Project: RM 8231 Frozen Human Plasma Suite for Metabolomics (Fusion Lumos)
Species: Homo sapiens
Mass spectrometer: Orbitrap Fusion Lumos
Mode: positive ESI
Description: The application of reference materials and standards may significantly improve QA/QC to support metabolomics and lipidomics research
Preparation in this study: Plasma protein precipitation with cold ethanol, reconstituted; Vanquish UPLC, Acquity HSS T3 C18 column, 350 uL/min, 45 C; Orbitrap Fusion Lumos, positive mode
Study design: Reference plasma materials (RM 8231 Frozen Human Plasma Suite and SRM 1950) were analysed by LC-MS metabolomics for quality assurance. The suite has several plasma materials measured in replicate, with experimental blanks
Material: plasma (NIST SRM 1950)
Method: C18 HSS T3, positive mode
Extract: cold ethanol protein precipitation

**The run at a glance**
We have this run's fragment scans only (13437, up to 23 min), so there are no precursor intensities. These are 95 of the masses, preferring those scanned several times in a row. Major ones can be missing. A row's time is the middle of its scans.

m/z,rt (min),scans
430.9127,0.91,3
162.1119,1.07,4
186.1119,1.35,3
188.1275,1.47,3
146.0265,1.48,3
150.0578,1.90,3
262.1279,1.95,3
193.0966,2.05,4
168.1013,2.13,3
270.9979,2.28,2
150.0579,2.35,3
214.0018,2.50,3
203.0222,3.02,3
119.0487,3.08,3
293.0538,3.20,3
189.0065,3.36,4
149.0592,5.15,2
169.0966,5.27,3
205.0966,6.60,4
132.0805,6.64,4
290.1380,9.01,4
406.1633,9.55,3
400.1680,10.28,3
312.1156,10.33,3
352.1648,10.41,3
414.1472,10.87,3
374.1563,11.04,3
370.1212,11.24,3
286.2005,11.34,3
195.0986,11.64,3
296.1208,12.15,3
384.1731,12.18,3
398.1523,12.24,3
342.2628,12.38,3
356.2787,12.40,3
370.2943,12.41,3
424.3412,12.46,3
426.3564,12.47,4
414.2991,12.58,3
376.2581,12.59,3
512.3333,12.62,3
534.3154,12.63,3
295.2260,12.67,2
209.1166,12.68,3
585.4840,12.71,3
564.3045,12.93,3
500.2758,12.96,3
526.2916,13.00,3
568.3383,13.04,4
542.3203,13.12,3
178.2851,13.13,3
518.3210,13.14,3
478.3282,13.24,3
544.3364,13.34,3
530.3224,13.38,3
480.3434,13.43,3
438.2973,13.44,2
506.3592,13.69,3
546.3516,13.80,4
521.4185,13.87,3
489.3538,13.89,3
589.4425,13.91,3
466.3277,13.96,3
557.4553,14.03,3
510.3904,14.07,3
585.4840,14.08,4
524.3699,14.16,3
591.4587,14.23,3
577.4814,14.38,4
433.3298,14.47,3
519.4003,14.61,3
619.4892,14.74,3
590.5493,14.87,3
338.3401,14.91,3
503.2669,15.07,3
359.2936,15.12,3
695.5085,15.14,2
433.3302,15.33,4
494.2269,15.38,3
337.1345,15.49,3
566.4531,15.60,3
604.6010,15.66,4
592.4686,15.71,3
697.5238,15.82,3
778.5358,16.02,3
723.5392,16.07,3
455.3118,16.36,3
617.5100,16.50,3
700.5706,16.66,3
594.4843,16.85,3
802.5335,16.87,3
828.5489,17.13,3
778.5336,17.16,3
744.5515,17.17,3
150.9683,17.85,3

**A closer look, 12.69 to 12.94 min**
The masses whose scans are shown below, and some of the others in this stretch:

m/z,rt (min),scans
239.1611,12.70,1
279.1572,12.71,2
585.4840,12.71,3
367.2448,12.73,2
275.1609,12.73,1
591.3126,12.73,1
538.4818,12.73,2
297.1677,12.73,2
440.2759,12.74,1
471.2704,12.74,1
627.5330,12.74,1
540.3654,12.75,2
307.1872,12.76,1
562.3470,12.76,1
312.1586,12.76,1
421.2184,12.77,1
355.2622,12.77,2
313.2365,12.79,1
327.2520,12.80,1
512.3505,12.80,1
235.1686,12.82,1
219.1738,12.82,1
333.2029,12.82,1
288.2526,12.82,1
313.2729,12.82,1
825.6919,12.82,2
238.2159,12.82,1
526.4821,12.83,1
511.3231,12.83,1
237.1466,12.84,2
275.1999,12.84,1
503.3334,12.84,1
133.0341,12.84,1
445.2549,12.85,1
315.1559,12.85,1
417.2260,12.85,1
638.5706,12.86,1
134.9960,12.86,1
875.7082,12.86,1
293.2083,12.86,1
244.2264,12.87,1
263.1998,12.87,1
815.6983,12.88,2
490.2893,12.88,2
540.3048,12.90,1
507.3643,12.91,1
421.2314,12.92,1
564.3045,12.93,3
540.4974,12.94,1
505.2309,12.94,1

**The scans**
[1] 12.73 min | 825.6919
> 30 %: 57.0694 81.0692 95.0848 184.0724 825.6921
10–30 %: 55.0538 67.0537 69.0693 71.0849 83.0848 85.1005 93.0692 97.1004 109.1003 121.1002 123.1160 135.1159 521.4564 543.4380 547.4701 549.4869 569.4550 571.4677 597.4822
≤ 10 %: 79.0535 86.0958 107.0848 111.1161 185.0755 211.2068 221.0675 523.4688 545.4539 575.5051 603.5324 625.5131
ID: Fragments with one fitting formula: 135.1159 C10H15+, 123.1160 C9H15+, 121.1002 C9H13+, 111.1161 C8H15+, 109.1003 C8H13+, 107.0848 C8H11+, 97.1004 C7H13+, 95.0848 C7H11+, 93.0692 C7H9+, 86.0958 C5H12N+, 85.1005 C6H13+, 83.0848 C6H11+, 81.0692 C6H9+, 79.0535 C6H7+, 71.0849 C5H11+, 69.0693 C5H9+, 67.0537 C5H7+, 57.0694 C4H9+, 55.0538 C4H7+.

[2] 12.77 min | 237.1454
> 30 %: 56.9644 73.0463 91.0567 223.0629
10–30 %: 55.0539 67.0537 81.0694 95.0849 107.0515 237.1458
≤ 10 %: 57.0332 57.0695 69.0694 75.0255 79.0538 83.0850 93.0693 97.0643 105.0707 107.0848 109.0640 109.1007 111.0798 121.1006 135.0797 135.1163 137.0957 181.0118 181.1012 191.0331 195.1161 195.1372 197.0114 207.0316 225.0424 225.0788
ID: Likely siloxane background ion.

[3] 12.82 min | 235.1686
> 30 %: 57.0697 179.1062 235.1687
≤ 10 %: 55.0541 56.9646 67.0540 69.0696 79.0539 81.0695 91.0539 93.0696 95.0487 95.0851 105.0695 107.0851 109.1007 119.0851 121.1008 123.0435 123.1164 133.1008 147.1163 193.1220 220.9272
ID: [M+H]+ of C15H22O2; a weak lead is 3,5-Ditert-butyl-4-hydroxybenzaldehyde, CC(C)(C)c1cc(C=O)cc(C(C)(C)C)c1O or something close to it.
Candidates for C15H22O2 [M+H]+, with the chance of each:
0.26 3,5-Ditert-butyl-4-hydroxybenzaldehyde, CC(C)(C)c1cc(C=O)cc(C(C)(C)C)c1O
0.12 3,5-Di-tert-butylsalicylaldehyde, CC(C)(C)c1cc(C=O)c(O)c(C(C)(C)C)c1
0.62 other
Annotated peaks:
m/z 55.0541 C4H7+
m/z 57.0697 C4H9+
m/z 67.0540 C5H7+
m/z 81.0695 C6H9+
m/z 95.0851 C7H11+
m/z 119.0851 C9H11+
m/z 123.0435 C7H7O2+
m/z 179.1062 C11H15O2+
m/z 193.1220 C12H17O2+
m/z 235.1687 precursor

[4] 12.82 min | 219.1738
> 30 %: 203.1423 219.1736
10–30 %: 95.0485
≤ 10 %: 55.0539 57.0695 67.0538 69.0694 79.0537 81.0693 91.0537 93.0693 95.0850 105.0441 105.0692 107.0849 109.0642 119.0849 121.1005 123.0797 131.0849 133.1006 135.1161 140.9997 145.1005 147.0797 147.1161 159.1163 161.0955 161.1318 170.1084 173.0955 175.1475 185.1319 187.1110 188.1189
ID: [M+H-H2O]+ of 3,5-Di-tert-butyl-4-hydroxybenzyl alcohol (C15H24O2); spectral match. CC(C)(C)c1cc(CO)cc(C(C)(C)C)c1O. Compound class: Benzenoids / Benzene and substituted derivatives.
Annotated peaks:
m/z 55.0539 C4H7+
m/z 57.0695 C4H9+ (piece *C(C)(C)C)
m/z 67.0538 C5H7+
m/z 69.0694 C5H9+
m/z 79.0537 C6H7+
m/z 81.0693 C6H9+
m/z 91.0537 C7H7+ benzyl/tropylium
m/z 93.0693 C7H9+
m/z 105.0692 C8H9+
m/z 107.0849 C8H11+
m/z 119.0849 C9H11+
m/z 121.1005 C9H13+
m/z 133.1006 C10H13+
m/z 135.1161 C10H15+
m/z 145.1005 C11H13+
m/z 147.0797 C10H11O+
m/z 147.1161 C11H15+
m/z 159.1163 C12H15+
m/z 161.0955 C11H13O+
m/z 161.1318 C12H17+
m/z 175.1475 C13H19+
m/z 185.1319 C14H17+
m/z 203.1423 C14H19O+
m/z 219.1736 precursor

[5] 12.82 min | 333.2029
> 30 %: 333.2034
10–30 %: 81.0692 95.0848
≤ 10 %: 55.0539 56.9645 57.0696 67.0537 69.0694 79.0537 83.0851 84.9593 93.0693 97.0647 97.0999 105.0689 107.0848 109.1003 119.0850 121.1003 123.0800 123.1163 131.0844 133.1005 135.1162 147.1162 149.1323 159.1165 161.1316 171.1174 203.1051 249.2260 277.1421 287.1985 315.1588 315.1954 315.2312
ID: Ion formula probably C18H30NaO4+. This spectrum alone may not be enough to confirm it.
Annotated peaks:
m/z 55.0539 C4H7+
m/z 57.0696 C4H9+
m/z 67.0537 C5H7+
m/z 69.0694 C5H9+
m/z 79.0537 C6H7+
m/z 81.0692 C6H9+
m/z 83.0851 C6H11+
m/z 93.0693 C7H9+
m/z 95.0848 C7H11+
m/z 97.0647 C6H9O+
m/z 97.0999 C7H13+
m/z 105.0689 C8H9+
m/z 107.0848 C8H11+
m/z 109.1003 C8H13+
m/z 119.0850 C9H11+
m/z 121.1003 C9H13+
m/z 123.0800 C8H11O+
m/z 123.1163 C9H15+
m/z 131.0844 C10H11+
m/z 133.1005 C10H13+
m/z 135.1162 C10H15+
m/z 147.1162 C11H15+
m/z 149.1323 C11H17+
m/z 159.1165 C12H15+
m/z 161.1316 C12H17+
m/z 333.2034 precursor

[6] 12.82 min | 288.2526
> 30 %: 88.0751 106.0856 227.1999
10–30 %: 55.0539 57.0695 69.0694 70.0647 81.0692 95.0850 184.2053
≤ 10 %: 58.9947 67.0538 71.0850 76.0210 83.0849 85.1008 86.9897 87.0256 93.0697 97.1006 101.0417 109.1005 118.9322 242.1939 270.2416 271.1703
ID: Neutral formula C16H33NO3 ([M+H]+); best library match Lauryl diethanolamide, SMILES CCCCCCCCCCCC(=O)N(CCO)CCO. Chain, branch and double-bond positions are not determined. Class: Lipids and lipid-like molecules / Fatty Acyls.
Annotated peaks:
m/z 67.0538 C5H7+
m/z 70.0647 C4H8N+
m/z 71.0850 C5H11+
m/z 81.0692 C6H9+
m/z 83.0849 C6H11+
m/z 85.1008 C6H13+
m/z 88.0751 C4H10NO+
m/z 95.0850 C7H11+
m/z 97.1006 C7H13+
m/z 106.0856 C4H12NO2+
m/z 109.1005 C8H13+
m/z 227.1999 C14H27O2+
m/z 270.2416 C16H32NO2+

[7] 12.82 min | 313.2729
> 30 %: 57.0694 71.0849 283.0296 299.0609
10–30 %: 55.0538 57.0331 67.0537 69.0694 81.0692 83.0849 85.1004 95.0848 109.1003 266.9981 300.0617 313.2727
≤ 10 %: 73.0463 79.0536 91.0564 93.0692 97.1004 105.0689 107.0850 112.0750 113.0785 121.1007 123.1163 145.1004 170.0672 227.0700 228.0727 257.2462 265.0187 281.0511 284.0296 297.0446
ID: The ion is C19H37O3+. Class: Glycerolipids.
Annotated peaks:
m/z 55.0538 C4H7+
m/z 57.0331 C3H5O+
m/z 57.0694 C4H9+
m/z 67.0537 C5H7+
m/z 69.0694 C5H9+
m/z 71.0849 C5H11+
m/z 81.0692 C6H9+
m/z 83.0849 C6H11+
m/z 85.1004 C6H13+
m/z 93.0692 C7H9+
m/z 95.0848 C7H11+
m/z 97.1004 C7H13+
m/z 109.1003 C8H13+
m/z 123.1163 C9H15+
m/z 313.2727 precursor

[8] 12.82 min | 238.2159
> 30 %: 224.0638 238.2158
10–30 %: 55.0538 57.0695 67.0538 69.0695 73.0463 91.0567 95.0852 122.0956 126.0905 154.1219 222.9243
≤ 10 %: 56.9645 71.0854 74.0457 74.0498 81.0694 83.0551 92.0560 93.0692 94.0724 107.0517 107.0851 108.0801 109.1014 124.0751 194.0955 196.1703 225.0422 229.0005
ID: Ion formula probably C15H28NO+.

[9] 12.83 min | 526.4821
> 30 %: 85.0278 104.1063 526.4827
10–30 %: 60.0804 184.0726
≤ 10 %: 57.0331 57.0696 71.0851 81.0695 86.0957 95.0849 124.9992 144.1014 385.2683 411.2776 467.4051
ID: Level 3: CAR 25:0 | C32H63NO4 | [M+H]+.
Annotated peaks:
m/z 60.0804 C3H10N+
m/z 85.0278 C4H5O2+
m/z 86.0957 C5H12N+
m/z 104.1063 C5H14NO+
m/z 526.4827 precursor

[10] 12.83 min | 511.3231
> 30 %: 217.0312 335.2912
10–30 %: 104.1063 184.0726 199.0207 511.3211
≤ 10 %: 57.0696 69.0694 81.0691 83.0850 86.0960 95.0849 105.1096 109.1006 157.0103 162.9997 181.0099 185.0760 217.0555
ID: Ion formula probably C26H48NaO8+.
Annotated peaks:
m/z 69.0694 C5H9+
m/z 81.0691 C6H9+
m/z 83.0850 C6H11+
m/z 95.0849 C7H11+
m/z 199.0207 C6H8NaO6+
m/z 217.0312 C6H10NaO7+
m/z 511.3211 precursor

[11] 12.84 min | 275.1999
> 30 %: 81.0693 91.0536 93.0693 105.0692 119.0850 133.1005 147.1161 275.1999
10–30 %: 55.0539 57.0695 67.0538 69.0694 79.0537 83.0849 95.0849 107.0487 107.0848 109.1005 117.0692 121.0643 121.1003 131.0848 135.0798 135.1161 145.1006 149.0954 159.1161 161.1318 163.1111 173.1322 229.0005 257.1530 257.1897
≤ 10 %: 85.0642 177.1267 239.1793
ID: The ion is C18H27O2+. Class: Fatty Acyls.
Annotated peaks:
m/z 55.0539 C4H7+
m/z 57.0695 C4H9+
m/z 67.0538 C5H7+
m/z 69.0694 C5H9+
m/z 79.0537 C6H7+
m/z 81.0693 C6H9+
m/z 83.0849 C6H11+
m/z 85.0642 C5H9O+
m/z 91.0536 C7H7+
m/z 93.0693 C7H9+
m/z 95.0849 C7H11+
m/z 105.0692 C8H9+
m/z 107.0487 C7H7O+
m/z 107.0848 C8H11+
m/z 109.1005 C8H13+
m/z 117.0692 C9H9+
m/z 119.0850 C9H11+
m/z 121.0643 C8H9O+
m/z 121.1003 C9H13+
m/z 131.0848 C10H11+
m/z 133.1005 C10H13+
m/z 135.0798 C9H11O+
m/z 135.1161 C10H15+
m/z 145.1006 C11H13+
m/z 147.1161 C11H15+
m/z 149.0954 C10H13O+
m/z 159.1161 C12H15+
m/z 161.1318 C12H17+
m/z 163.1111 C11H15O+
m/z 173.1322 C13H17+
m/z 177.1267 C12H17O+
m/z 275.1999 precursor

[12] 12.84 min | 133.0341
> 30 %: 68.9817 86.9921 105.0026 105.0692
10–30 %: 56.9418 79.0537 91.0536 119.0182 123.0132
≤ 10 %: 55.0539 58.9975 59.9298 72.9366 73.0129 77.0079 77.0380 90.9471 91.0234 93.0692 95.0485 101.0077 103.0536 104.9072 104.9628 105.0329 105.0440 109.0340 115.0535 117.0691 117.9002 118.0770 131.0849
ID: Reads as magnesium adduct ion (MgC3H9O4+).

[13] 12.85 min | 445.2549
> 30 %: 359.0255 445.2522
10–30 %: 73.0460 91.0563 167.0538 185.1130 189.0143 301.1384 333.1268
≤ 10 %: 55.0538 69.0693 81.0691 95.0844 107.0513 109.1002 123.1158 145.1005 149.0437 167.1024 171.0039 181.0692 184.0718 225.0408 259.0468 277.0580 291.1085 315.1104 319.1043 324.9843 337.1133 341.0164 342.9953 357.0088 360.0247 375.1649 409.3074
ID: Ion formula probably C24H38NaO6+.

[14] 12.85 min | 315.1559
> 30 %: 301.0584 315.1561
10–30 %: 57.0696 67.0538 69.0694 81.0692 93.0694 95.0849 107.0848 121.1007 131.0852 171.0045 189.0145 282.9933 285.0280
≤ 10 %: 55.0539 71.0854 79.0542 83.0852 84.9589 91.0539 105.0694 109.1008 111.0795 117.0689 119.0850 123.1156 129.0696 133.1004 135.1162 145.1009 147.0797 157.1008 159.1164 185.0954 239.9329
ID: Ion formula probably C17H24NaO4+.
Annotated peaks:
m/z 55.0539 C4H7+
m/z 57.0696 C4H9+
m/z 67.0538 C5H7+
m/z 69.0694 C5H9+
m/z 71.0854 C5H11+
m/z 79.0542 C6H7+
m/z 81.0692 C6H9+
m/z 83.0852 C6H11+
m/z 91.0539 C7H7+
m/z 93.0694 C7H9+
m/z 95.0849 C7H11+
m/z 105.0694 C8H9+
m/z 107.0848 C8H11+
m/z 109.1008 C8H13+
m/z 111.0795 C7H11O+
m/z 117.0689 C9H9+
m/z 119.0850 C9H11+
m/z 121.1007 C9H13+
m/z 123.1156 C9H15+
m/z 129.0696 C10H9+
m/z 131.0852 C10H11+
m/z 133.1004 C10H13+
m/z 135.1162 C10H15+
m/z 145.1009 C11H13+
m/z 147.0797 C10H11O+
m/z 157.1008 C12H13+
m/z 159.1164 C12H15+
m/z 185.0954 C13H13O+
m/z 189.0145 C8H6NaO4+
m/z 315.1561 precursor

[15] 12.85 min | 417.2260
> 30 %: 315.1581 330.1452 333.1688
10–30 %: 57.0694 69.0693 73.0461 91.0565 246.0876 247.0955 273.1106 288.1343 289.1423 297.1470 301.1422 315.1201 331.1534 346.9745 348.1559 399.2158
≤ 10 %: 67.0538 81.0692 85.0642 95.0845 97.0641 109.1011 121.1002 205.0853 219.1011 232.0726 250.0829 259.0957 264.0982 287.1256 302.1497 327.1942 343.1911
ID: Ion C24H33O6+, likely [M+H]+ of C24H32O6; structure open.
Annotated peaks:
m/z 57.0694 C4H9+
m/z 67.0538 C5H7+
m/z 69.0693 C5H9+
m/z 81.0692 C6H9+
m/z 85.0642 C5H9O+
m/z 95.0845 C7H11+
m/z 97.0641 C6H9O+
m/z 109.1011 C8H13+
m/z 121.1002 C9H13+
m/z 205.0853 C12H13O3+
m/z 219.1011 C13H15O3+
m/z 246.0876 C14H14O4+•
m/z 247.0955 C14H15O4+
m/z 259.0957 C15H15O4+
m/z 273.1106 C16H17O4+
m/z 287.1256 C17H19O4+
m/z 288.1343 C17H20O4+•
m/z 289.1423 C17H21O4+
m/z 297.1470 C19H21O3+
m/z 301.1422 C18H21O4+
m/z 315.1201 C18H19O5+
m/z 315.1581 C19H23O4+
m/z 327.1942 C21H27O3+
m/z 330.1452 C19H22O5+•

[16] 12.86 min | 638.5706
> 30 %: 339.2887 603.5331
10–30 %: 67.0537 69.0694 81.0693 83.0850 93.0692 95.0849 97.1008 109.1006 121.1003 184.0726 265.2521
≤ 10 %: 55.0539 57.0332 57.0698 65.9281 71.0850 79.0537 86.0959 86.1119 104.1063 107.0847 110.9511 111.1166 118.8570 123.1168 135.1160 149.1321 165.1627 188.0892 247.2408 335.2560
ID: DG 18:1_18:1, C39H72O5, [M+NH4]+; diacylglycerol by its class-specific fragments.
Annotated peaks:
m/z 55.0539 C4H7+
m/z 57.0332 C3H5O+
m/z 57.0698 C4H9+
m/z 67.0537 C5H7+
m/z 69.0694 C5H9+
m/z 71.0850 C5H11+
m/z 79.0537 C6H7+
m/z 81.0693 C6H9+
m/z 83.0850 C6H11+
m/z 93.0692 C7H9+
m/z 95.0849 C7H11+
m/z 97.1008 C7H13+
m/z 107.0847 C8H11+
m/z 109.1006 C8H13+
m/z 111.1166 C8H15+
m/z 121.1003 C9H13+
m/z 135.1160 C10H15+
m/z 149.1321 C11H17+
m/z 165.1627 C12H21+
m/z 247.2408 C18H31+
m/z 335.2560 C21H35O3+

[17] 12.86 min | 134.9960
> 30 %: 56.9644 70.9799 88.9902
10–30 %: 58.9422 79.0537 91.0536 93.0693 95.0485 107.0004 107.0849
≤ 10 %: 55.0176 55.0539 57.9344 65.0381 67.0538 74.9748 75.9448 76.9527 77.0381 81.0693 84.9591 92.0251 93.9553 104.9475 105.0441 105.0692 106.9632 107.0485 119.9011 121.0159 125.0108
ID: Reads as calcium adduct ion (CaC2H7O4+).

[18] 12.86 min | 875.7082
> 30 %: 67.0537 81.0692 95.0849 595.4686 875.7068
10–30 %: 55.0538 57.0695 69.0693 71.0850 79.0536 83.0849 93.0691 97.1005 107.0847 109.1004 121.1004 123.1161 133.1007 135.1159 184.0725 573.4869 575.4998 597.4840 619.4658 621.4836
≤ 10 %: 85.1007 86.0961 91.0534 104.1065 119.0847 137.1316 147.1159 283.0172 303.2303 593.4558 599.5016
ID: Fragments with one fitting formula: 147.1159 C11H15+, 137.1316 C10H17+, 135.1159 C10H15+, 133.1007 C10H13+, 123.1161 C9H15+, 121.1004 C9H13+, 119.0847 C9H11+, 109.1004 C8H13+, 107.0847 C8H11+, 104.1065 C5H14NO+, 97.1005 C7H13+, 95.0849 C7H11+, 93.0691 C7H9+, 91.0534 C7H7+, 86.0961 C5H12N+, 85.1007 C6H13+, 83.0849 C6H11+, 81.0692 C6H9+, 79.0536 C6H7+, 71.0850 C5H11+, 69.0693 C5H9+, 67.0537 C5H7+, 57.0695 C4H9+, 55.0538 C4H7+.

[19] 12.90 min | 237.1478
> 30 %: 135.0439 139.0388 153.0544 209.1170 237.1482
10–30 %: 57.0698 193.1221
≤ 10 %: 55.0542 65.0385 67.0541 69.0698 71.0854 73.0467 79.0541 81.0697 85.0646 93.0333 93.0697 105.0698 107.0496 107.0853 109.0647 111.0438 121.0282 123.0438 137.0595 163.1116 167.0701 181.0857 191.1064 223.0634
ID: The ion is C14H21O3+.
Annotated peaks:
m/z 57.0698 C4H9+
m/z 121.0282 C7H5O2+
m/z 135.0439 C8H7O2+
m/z 137.0595 C8H9O2+
m/z 139.0388 C7H7O3+
m/z 153.0544 C8H9O3+
m/z 181.0857 C10H13O3+
m/z 193.1221 C12H17O2+
m/z 237.1482 precursor

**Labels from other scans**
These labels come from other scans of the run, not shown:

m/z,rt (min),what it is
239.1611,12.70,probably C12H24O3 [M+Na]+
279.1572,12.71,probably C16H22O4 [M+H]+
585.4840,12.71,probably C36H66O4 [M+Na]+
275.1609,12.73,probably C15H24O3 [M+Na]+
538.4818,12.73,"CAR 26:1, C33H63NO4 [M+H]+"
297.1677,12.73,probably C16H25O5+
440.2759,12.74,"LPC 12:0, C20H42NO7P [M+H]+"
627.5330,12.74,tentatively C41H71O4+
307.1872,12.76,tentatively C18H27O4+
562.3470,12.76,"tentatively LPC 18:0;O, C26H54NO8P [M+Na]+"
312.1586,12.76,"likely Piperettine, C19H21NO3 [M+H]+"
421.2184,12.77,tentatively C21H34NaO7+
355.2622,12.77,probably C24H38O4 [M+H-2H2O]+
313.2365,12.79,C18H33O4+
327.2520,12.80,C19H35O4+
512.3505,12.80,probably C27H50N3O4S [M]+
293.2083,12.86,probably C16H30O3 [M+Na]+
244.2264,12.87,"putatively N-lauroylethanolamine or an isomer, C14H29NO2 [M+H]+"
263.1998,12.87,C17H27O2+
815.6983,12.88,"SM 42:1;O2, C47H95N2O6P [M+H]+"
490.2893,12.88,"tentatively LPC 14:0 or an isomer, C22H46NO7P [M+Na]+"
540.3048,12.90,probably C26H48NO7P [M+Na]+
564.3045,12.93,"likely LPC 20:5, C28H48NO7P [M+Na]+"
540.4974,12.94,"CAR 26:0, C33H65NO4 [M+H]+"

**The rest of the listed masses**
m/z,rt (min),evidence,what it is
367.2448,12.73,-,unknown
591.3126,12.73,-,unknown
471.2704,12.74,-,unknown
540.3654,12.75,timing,probably [M+H]+ of the molecule that gives 562.3470 (tentatively LPC 18:0;O)
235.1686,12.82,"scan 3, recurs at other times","tentatively 3,5-Ditert-butyl-4-hydroxybenzaldehyde or an isomer, C15H22O2 [M+H]+, usually a lab contaminant (perhaps background, or a peak's tail)"
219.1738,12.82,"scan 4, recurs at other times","putatively 3,5-Di-tert-butyl-4-hydroxybenzyl alcohol, C15H24O2 [M+H-H2O]+, usually a lab contaminant (perhaps background, or a peak's tail)"
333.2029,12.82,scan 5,tentatively C18H30NaO4+
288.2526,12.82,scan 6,"putatively Lauryl diethanolamide or an isomer, C16H33NO3 [M+H]+, usually a lab contaminant"
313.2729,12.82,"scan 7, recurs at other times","C19H37O3+ (perhaps background, or a peak's tail)"
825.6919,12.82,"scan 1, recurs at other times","unknown (perhaps background, or a peak's tail)"
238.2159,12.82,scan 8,tentatively C15H28NO+
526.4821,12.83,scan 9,"CAR 25:0, C32H63NO4 [M+H]+"
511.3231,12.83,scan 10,tentatively C26H48NaO8+
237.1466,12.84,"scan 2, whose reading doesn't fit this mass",unknown
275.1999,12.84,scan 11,C18H27O2+
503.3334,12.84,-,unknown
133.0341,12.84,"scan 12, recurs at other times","probably a magnesium adduct ion (perhaps background, or a peak's tail)"
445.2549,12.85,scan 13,tentatively C24H38NaO6+
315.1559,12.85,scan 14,tentatively C17H24NaO4+
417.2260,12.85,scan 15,probably C24H32O6 [M+H]+
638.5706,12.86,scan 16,"DG 18:1_18:1, C39H72O5 [M+NH4]+"
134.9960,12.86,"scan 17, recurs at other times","probably a calcium adduct ion (perhaps background, or a peak's tail)"
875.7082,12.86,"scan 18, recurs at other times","unknown (perhaps background, or a peak's tail)"
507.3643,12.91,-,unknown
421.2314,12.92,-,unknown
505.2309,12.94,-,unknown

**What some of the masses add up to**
- At 12.76 min, 2 masses probably come from one molecule, tentatively LPC 18:0;O (C26H54NO8P): 562.3470 [M+Na]+ and 540.3654 [M+H]+.